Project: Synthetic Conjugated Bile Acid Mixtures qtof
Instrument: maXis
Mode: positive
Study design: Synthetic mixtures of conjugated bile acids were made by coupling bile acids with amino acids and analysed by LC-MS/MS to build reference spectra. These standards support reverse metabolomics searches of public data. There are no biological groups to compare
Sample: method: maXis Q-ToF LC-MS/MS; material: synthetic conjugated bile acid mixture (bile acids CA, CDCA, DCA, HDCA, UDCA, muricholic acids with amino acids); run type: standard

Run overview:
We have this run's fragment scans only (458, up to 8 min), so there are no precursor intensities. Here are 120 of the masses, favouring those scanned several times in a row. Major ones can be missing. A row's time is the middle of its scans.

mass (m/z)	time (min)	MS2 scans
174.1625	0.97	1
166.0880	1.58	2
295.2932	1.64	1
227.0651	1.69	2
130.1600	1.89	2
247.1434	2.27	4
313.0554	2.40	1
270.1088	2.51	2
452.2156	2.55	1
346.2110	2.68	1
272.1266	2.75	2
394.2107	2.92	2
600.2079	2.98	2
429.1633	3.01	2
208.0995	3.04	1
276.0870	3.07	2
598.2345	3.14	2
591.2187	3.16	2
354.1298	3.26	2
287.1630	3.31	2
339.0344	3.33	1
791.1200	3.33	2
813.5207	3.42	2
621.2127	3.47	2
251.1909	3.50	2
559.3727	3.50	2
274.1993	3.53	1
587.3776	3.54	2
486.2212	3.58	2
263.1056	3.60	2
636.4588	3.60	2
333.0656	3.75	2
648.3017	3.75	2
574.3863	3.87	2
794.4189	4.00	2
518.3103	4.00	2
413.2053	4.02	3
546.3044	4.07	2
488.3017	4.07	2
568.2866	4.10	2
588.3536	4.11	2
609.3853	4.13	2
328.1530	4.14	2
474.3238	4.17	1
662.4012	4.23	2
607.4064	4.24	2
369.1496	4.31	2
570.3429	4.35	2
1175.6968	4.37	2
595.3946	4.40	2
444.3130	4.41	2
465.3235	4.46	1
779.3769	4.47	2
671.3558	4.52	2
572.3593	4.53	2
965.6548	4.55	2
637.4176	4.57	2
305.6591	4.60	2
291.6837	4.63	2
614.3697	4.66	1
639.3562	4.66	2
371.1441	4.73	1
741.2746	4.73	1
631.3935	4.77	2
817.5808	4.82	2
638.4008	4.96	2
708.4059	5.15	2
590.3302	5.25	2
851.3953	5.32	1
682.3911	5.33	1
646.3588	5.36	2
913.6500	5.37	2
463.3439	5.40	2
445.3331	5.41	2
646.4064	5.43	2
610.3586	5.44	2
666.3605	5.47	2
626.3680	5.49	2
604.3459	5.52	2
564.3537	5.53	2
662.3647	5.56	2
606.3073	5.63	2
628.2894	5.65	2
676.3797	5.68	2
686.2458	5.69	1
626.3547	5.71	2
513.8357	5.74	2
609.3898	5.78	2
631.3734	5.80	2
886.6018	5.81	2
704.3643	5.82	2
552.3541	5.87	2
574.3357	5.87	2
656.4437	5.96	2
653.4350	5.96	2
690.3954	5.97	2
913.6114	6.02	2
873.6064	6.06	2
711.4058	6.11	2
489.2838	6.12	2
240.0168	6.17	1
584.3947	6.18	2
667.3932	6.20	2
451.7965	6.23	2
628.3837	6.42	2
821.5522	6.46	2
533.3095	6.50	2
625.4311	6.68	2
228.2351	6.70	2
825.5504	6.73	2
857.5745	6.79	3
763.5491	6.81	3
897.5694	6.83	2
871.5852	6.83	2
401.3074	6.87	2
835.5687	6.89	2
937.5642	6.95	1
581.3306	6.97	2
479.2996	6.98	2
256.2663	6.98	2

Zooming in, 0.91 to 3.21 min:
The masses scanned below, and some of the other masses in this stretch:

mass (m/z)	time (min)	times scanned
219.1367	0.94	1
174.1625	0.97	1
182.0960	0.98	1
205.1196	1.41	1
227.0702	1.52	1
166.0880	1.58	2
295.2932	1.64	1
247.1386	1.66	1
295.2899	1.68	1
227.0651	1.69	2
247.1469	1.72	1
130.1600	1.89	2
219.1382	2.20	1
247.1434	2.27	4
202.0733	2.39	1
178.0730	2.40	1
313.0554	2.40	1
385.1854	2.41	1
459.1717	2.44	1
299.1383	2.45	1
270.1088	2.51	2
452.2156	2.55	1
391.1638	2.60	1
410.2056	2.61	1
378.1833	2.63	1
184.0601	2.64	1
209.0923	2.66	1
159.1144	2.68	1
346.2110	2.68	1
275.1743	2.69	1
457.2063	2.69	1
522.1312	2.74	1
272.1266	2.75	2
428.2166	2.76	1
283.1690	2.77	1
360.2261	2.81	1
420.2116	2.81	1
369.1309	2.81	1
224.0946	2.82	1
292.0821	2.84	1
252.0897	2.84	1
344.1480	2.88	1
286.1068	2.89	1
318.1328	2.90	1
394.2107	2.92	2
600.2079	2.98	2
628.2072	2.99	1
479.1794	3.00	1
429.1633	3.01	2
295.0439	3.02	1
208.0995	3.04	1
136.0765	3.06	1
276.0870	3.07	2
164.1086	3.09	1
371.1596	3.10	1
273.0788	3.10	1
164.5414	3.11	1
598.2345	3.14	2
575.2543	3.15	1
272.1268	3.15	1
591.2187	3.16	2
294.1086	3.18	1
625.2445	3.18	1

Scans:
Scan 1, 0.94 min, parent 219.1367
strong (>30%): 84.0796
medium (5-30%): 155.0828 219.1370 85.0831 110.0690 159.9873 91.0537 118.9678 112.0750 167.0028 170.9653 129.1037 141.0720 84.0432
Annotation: Low-mass fragments fit 84.0796 C5H10N+. No formula scored well. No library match.

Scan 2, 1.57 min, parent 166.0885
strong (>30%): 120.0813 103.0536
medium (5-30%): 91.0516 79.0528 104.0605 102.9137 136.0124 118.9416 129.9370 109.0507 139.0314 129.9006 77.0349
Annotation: Likely Phenylalanine, NC(Cc1ccccc1)C(=O)O (C9H11NO2, [M+H]+). This scan alone may not settle the call.
Peak formulas, by exact mass: m/z 79.0528 C6H7+ (loss of C3H5NO2) | m/z 103.0536 C8H7+ (loss of CH5NO2) | m/z 120.0813 C8H10N+ phenylalanine immonium
Possible structures for C9H11NO2 [M+H]+ (probability): 78% Phenylalanine, NC(Cc1ccccc1)C(=O)O | 22% other

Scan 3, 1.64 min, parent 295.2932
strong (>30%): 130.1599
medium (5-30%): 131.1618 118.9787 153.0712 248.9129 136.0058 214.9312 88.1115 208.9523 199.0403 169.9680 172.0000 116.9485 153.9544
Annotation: Low-mass fragments fit 88.1115 C5H14N+. No formula scored well. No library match.

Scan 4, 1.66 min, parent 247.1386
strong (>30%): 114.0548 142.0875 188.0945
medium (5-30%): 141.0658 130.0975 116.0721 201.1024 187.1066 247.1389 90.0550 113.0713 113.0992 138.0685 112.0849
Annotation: Best ion formula, uncertain: C9H19N4O4+. Likely class: Carboxylic acids and derivatives.
Peak formulas, by exact mass: m/z 90.0550 C3H8NO2+ | m/z 113.0713 C5H9N2O+ | m/z 114.0548 C5H8NO2+ | m/z 116.0721 C5H10NO2+ | m/z 130.0975 C5H12N3O+ | m/z 141.0658 C6H9N2O2+ | m/z 142.0875 C7H12NO2+ | m/z 187.1066 C8H15N2O3+ (loss of CH4N2O) | m/z 188.0945 C8H14NO4+ (loss of CH5N3) | m/z 247.1389 C9H19N4O4+ precursor

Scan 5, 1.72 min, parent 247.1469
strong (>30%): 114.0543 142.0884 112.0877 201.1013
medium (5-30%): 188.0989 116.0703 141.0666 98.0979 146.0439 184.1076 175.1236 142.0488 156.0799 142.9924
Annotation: Low-mass fragments fit 116.0703 C5H10NO2+, 98.0979 C6H12N+. Tentative formulas, best first: C14H19N2O2+, score 0.11. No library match.

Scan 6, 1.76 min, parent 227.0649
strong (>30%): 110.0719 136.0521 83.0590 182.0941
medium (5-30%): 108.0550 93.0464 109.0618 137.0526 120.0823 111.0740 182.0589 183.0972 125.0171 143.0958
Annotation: Tentative formulas, best first: C9H11N2O5+, score 0.12. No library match.

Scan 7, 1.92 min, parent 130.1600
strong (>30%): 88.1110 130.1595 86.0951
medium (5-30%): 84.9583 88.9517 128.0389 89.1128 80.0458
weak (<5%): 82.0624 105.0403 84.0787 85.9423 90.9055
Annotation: Ion formula C8H20N+; adduct and structure open.
Peak formulas, by exact mass: m/z 86.0951 C5H12N+ (loss of C3H8) | m/z 88.1110 C5H14N+ (loss of C3H6) | m/z 130.1595 C8H20N+ precursor

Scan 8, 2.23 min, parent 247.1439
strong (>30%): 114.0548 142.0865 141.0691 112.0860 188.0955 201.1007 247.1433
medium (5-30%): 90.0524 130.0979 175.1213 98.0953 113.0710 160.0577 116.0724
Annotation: C9H19N4O4+; most likely C9H18N4O4 as [M+H]+. No structure assigned.
Peak formulas, by exact mass: m/z 98.0953 C6H12N+ | m/z 112.0860 C5H10N3+ | m/z 113.0710 C5H9N2O+ | m/z 114.0548 C5H8NO2+ | m/z 116.0724 C5H10NO2+ | m/z 130.0979 C5H12N3O+ | m/z 142.0865 C7H12NO2+ | m/z 247.1433 C9H19N4O4+ precursor
Possible structures for C9H18N4O4 [M+H]+ (probability): 11% CCOC(=O)NC(CCCN=C(N)N)C(=O)O | 4% CC(O)C(=O)NC(CCCNC(=N)N)C(=O)O (in silico) | 4% 3-hydroxypropionyl arginine, N=C(NCCCC(N)C(=O)O)NC(=O)CCO | 81% other

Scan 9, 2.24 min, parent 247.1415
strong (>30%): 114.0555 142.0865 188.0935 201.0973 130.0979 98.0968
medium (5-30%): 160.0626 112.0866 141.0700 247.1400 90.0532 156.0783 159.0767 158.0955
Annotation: Best ion formula, uncertain: C9H19N4O4+.
Peak formulas, by exact mass: m/z 98.0968 C6H12N+ | m/z 112.0866 C5H10N3+ | m/z 114.0555 C5H8NO2+ | m/z 130.0979 C5H12N3O+ | m/z 142.0865 C7H12NO2+ | m/z 156.0783 C6H10N3O2+ (loss of C3H9NO2) | m/z 159.0767 C6H11N2O3+ (loss of C3H8N2O) | m/z 160.0626 C6H10NO4+ (loss of C3H9N3) | m/z 188.0935 C8H14NO4+ (loss of CH5N3) | m/z 201.0973 C7H13N4O3+ (loss of C2H6O) | m/z 247.1400 C9H19N4O4+ precursor
Possible structures for C9H18N4O4 [M+H]+ (probability): 15% Octopine, CC(NC(CCCNC(=N)N)C(=O)O)C(=O)O | 85% other

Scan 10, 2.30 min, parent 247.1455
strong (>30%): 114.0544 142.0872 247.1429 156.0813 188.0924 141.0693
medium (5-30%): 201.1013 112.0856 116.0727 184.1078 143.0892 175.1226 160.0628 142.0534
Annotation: Neutral losses: C3H9NO2 to 156.0813. Tentative formulas, best first: C14H19N2O2+, score 0.86. Assuming C14H19N2O2+: peaks explained: 201.1013 C12H13N2O+, 175.1226 C11H15N2+, 156.0813 C11H10N+, 142.0872 C7H12NO2+, 141.0693 C11H9+, 116.0727 C5H10NO2+, 114.0544 C5H8NO2+. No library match.

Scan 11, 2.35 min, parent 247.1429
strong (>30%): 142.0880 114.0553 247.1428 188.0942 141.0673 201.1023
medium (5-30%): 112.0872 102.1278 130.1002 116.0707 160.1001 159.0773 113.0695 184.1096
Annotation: C9H19N4O4+; most likely C9H18N4O4 as [M+H]+. No structure assigned.
Peak formulas, by exact mass: m/z 102.1278 C6H16N+ | m/z 112.0872 C5H10N3+ | m/z 114.0553 C5H8NO2+ | m/z 116.0707 C5H10NO2+ | m/z 141.0673 C6H9N2O2+ | m/z 142.0880 C7H12NO2+ | m/z 159.0773 C6H11N2O3+ (loss of C3H8N2O) | m/z 184.1096 C8H14N3O2+ (loss of CH5NO2) | m/z 188.0942 C8H14NO4+ (loss of CH5N3) | m/z 247.1428 C9H19N4O4+ precursor

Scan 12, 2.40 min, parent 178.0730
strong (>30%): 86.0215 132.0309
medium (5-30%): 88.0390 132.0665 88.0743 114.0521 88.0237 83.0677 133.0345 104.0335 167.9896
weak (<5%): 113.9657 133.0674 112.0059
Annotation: Neutral losses: CH2O2 to 132.0665, C2H6O to 132.0309. Low-mass fragments fit 88.0743 C4H10NO+. No formula scored well. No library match.

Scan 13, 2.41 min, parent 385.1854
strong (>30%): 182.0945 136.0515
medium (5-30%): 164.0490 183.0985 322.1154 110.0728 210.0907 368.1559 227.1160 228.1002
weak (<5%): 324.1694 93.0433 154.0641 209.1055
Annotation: Tentative formulas, best first: C13H30N4O7P+, score 0.23; C18H26N4NaO4+, score 0.10. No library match.

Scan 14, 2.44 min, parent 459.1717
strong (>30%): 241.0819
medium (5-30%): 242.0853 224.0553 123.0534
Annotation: Tentative formulas, best first: C22H27N4O5S+, score 0.25. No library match.

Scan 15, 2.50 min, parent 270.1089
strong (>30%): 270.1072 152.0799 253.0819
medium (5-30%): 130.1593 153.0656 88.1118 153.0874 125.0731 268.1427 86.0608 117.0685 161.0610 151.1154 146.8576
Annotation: C9H17N3NaO5+; most likely C9H17N3O5 as [M+Na]+. No structure assigned. This scan alone may not settle the call.
Peak formulas, by exact mass: m/z 86.0608 C4H8NO+ | m/z 88.1118 C5H14N+ | m/z 125.0731 C6H9N2O+ | m/z 152.0799 C5H11N3NaO+ | m/z 153.0874 C4H13N2O4+ | m/z 253.0819 C9H14N2NaO5+ (loss of NH3) | m/z 270.1072 C9H17N3NaO5+ precursor

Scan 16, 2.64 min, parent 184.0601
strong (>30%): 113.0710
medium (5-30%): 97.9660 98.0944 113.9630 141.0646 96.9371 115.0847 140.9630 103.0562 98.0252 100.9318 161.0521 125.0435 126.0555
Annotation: Low-mass fragments fit 98.0252 C4H4NO2+. No formula scored well. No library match.

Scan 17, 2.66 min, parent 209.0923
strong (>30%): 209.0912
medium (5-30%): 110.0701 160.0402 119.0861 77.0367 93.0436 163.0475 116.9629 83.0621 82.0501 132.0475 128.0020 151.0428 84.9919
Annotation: Low-mass fragments fit 83.0621 C4H7N2+. No formula scored well. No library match.

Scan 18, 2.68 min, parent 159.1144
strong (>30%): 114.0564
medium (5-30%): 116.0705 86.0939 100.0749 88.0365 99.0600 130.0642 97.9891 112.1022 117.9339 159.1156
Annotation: Neutral losses: C2H7N to 114.0564. Low-mass fragments fit 116.0705 C5H10NO2+, 114.0564 C5H8NO2+. No formula scored well. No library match.

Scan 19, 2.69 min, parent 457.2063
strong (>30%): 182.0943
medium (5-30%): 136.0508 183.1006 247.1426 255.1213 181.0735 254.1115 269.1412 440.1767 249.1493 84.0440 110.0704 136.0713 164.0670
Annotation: Tentative formulas, best first: C23H29N4O6+, score 0.21. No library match.

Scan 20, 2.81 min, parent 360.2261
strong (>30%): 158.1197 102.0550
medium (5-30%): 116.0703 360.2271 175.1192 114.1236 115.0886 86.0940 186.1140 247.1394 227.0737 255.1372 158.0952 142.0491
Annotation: Low-mass fragments fit 116.0703 C5H10NO2+, 115.0886 C5H11N2O+, 102.0550 C4H8NO2+. No formula scored well. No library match.

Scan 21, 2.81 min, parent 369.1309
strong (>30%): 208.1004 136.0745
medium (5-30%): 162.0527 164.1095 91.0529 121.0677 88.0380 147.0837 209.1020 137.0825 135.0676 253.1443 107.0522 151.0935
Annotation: Best ion formula, uncertain: C16H21N2O8+.
Peak formulas, by exact mass: m/z 88.0380 C3H6NO2+ | m/z 91.0529 C7H7+ | m/z 135.0676 C5H11O4+ | m/z 137.0825 C5H13O4+ | m/z 164.1095 C10H14NO+ | m/z 253.1443 C14H21O4+

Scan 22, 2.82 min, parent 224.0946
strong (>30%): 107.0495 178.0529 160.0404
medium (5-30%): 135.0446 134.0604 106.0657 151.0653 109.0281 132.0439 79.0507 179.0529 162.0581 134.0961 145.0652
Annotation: Neutral losses: C2H6O to 178.0529. Tentative formulas, best first: C11H14NO4+, score 0.16. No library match.

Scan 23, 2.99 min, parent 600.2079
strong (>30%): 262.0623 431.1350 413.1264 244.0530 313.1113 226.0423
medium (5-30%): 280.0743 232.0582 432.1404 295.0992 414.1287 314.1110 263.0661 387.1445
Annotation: Tentative formulas, best first: C23H39NO15P+, score 0.15. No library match.

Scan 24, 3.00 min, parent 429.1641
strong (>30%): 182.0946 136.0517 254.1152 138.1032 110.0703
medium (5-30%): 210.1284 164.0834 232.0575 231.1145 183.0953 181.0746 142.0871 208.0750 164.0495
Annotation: No formula scored well. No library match.

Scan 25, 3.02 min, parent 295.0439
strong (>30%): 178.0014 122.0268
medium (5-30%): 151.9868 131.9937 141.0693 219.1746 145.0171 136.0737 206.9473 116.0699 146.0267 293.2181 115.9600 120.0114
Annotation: Low-mass fragments fit 116.0699 C5H10NO2+. No formula scored well. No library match.

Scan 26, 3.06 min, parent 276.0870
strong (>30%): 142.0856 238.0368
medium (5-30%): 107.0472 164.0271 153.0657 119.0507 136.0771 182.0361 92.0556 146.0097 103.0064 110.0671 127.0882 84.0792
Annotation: No formula scored well. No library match.

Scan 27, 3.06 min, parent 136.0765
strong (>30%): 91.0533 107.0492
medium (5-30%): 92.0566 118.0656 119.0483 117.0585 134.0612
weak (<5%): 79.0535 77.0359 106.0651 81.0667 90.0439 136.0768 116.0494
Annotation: Ion formula C8H10NO+; adduct and structure open.
Peak formulas, by exact mass: m/z 79.0535 C6H7+ (loss of C2H3NO) | m/z 91.0533 C7H7+ (loss of CH3NO) | m/z 107.0492 C7H7O+ (loss of CH3N) | m/z 118.0656 C8H8N+ (loss of H2O) | m/z 119.0483 C8H7O+ (loss of NH3) | m/z 136.0768 C8H10NO+ precursor

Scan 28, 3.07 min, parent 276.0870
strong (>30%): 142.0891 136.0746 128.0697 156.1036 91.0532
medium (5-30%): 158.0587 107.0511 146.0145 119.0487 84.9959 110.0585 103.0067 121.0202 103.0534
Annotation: No formula scored well. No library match.

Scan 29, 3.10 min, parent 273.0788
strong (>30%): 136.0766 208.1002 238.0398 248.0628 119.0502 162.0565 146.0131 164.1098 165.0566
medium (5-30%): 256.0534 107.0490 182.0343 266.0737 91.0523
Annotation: Neutral losses: NH3 to 256.0534. No formula scored well. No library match.

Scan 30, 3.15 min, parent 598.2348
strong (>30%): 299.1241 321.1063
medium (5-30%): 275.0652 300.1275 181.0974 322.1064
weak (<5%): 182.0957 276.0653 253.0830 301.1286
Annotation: Tentative formulas, best first: C24H40NO16+, score 0.33. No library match.

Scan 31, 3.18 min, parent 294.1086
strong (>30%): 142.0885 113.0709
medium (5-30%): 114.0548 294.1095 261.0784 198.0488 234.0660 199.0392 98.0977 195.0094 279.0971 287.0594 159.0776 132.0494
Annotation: Best ion formula, uncertain: C11H17N3NaO5+. Another ion of the same compound would help confirm this.
Peak formulas, by exact mass: m/z 98.0977 C6H12N+ | m/z 142.0885 C7H12NO2+ | m/z 198.0488 C5H9N3NaO4+ (loss of C6H8O) | m/z 294.1095 C11H17N3NaO5+ precursor

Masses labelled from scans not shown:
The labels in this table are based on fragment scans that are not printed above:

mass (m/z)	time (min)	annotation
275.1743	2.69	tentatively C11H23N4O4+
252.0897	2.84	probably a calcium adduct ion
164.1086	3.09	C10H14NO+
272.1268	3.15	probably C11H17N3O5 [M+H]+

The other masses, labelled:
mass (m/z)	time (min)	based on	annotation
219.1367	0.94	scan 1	not assigned
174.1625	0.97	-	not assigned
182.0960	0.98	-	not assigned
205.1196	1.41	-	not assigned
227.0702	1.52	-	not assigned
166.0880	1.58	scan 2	likely Phenylalanine, C9H11NO2 [M+H]+
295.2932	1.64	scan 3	not assigned
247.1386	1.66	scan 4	tentatively C9H19N4O4+
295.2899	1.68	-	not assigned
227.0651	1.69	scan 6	not assigned
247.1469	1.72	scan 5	not assigned
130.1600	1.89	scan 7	C8H20N+
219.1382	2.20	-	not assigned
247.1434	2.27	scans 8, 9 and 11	probably C9H18N4O4 [M+H]+
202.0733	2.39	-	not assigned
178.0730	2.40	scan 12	not assigned
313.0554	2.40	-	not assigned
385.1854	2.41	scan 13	not assigned
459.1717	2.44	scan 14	not assigned
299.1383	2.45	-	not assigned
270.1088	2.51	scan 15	probably C9H17N3O5 [M+Na]+
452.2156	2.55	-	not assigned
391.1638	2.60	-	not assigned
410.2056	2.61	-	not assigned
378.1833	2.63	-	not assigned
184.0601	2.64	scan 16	not assigned
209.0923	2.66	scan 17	not assigned
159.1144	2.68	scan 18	not assigned
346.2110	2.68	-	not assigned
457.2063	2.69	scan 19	not assigned
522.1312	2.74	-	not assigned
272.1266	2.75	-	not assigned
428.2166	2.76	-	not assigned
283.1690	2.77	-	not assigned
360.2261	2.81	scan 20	not assigned
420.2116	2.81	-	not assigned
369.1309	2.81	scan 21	tentatively C16H21N2O8+
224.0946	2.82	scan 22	not assigned
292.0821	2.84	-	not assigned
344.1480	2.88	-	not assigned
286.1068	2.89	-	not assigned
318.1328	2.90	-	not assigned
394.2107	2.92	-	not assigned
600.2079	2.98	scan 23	not assigned
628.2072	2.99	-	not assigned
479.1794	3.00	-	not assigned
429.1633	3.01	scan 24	not assigned
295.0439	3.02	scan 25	not assigned
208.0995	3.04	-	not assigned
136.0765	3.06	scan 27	C8H10NO+
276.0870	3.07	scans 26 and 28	not assigned
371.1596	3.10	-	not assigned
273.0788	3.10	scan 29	not assigned
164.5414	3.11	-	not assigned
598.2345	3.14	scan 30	not assigned
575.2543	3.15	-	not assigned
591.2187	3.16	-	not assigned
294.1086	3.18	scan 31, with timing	probably [M+Na]+ of the molecule that gives 272.1268 (C11H17N3O5)
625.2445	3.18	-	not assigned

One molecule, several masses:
- At 3.15 min, 2 masses probably come from one molecule, C11H17N3O5: 272.1268 [M+H]+ and 294.1086 [M+Na]+.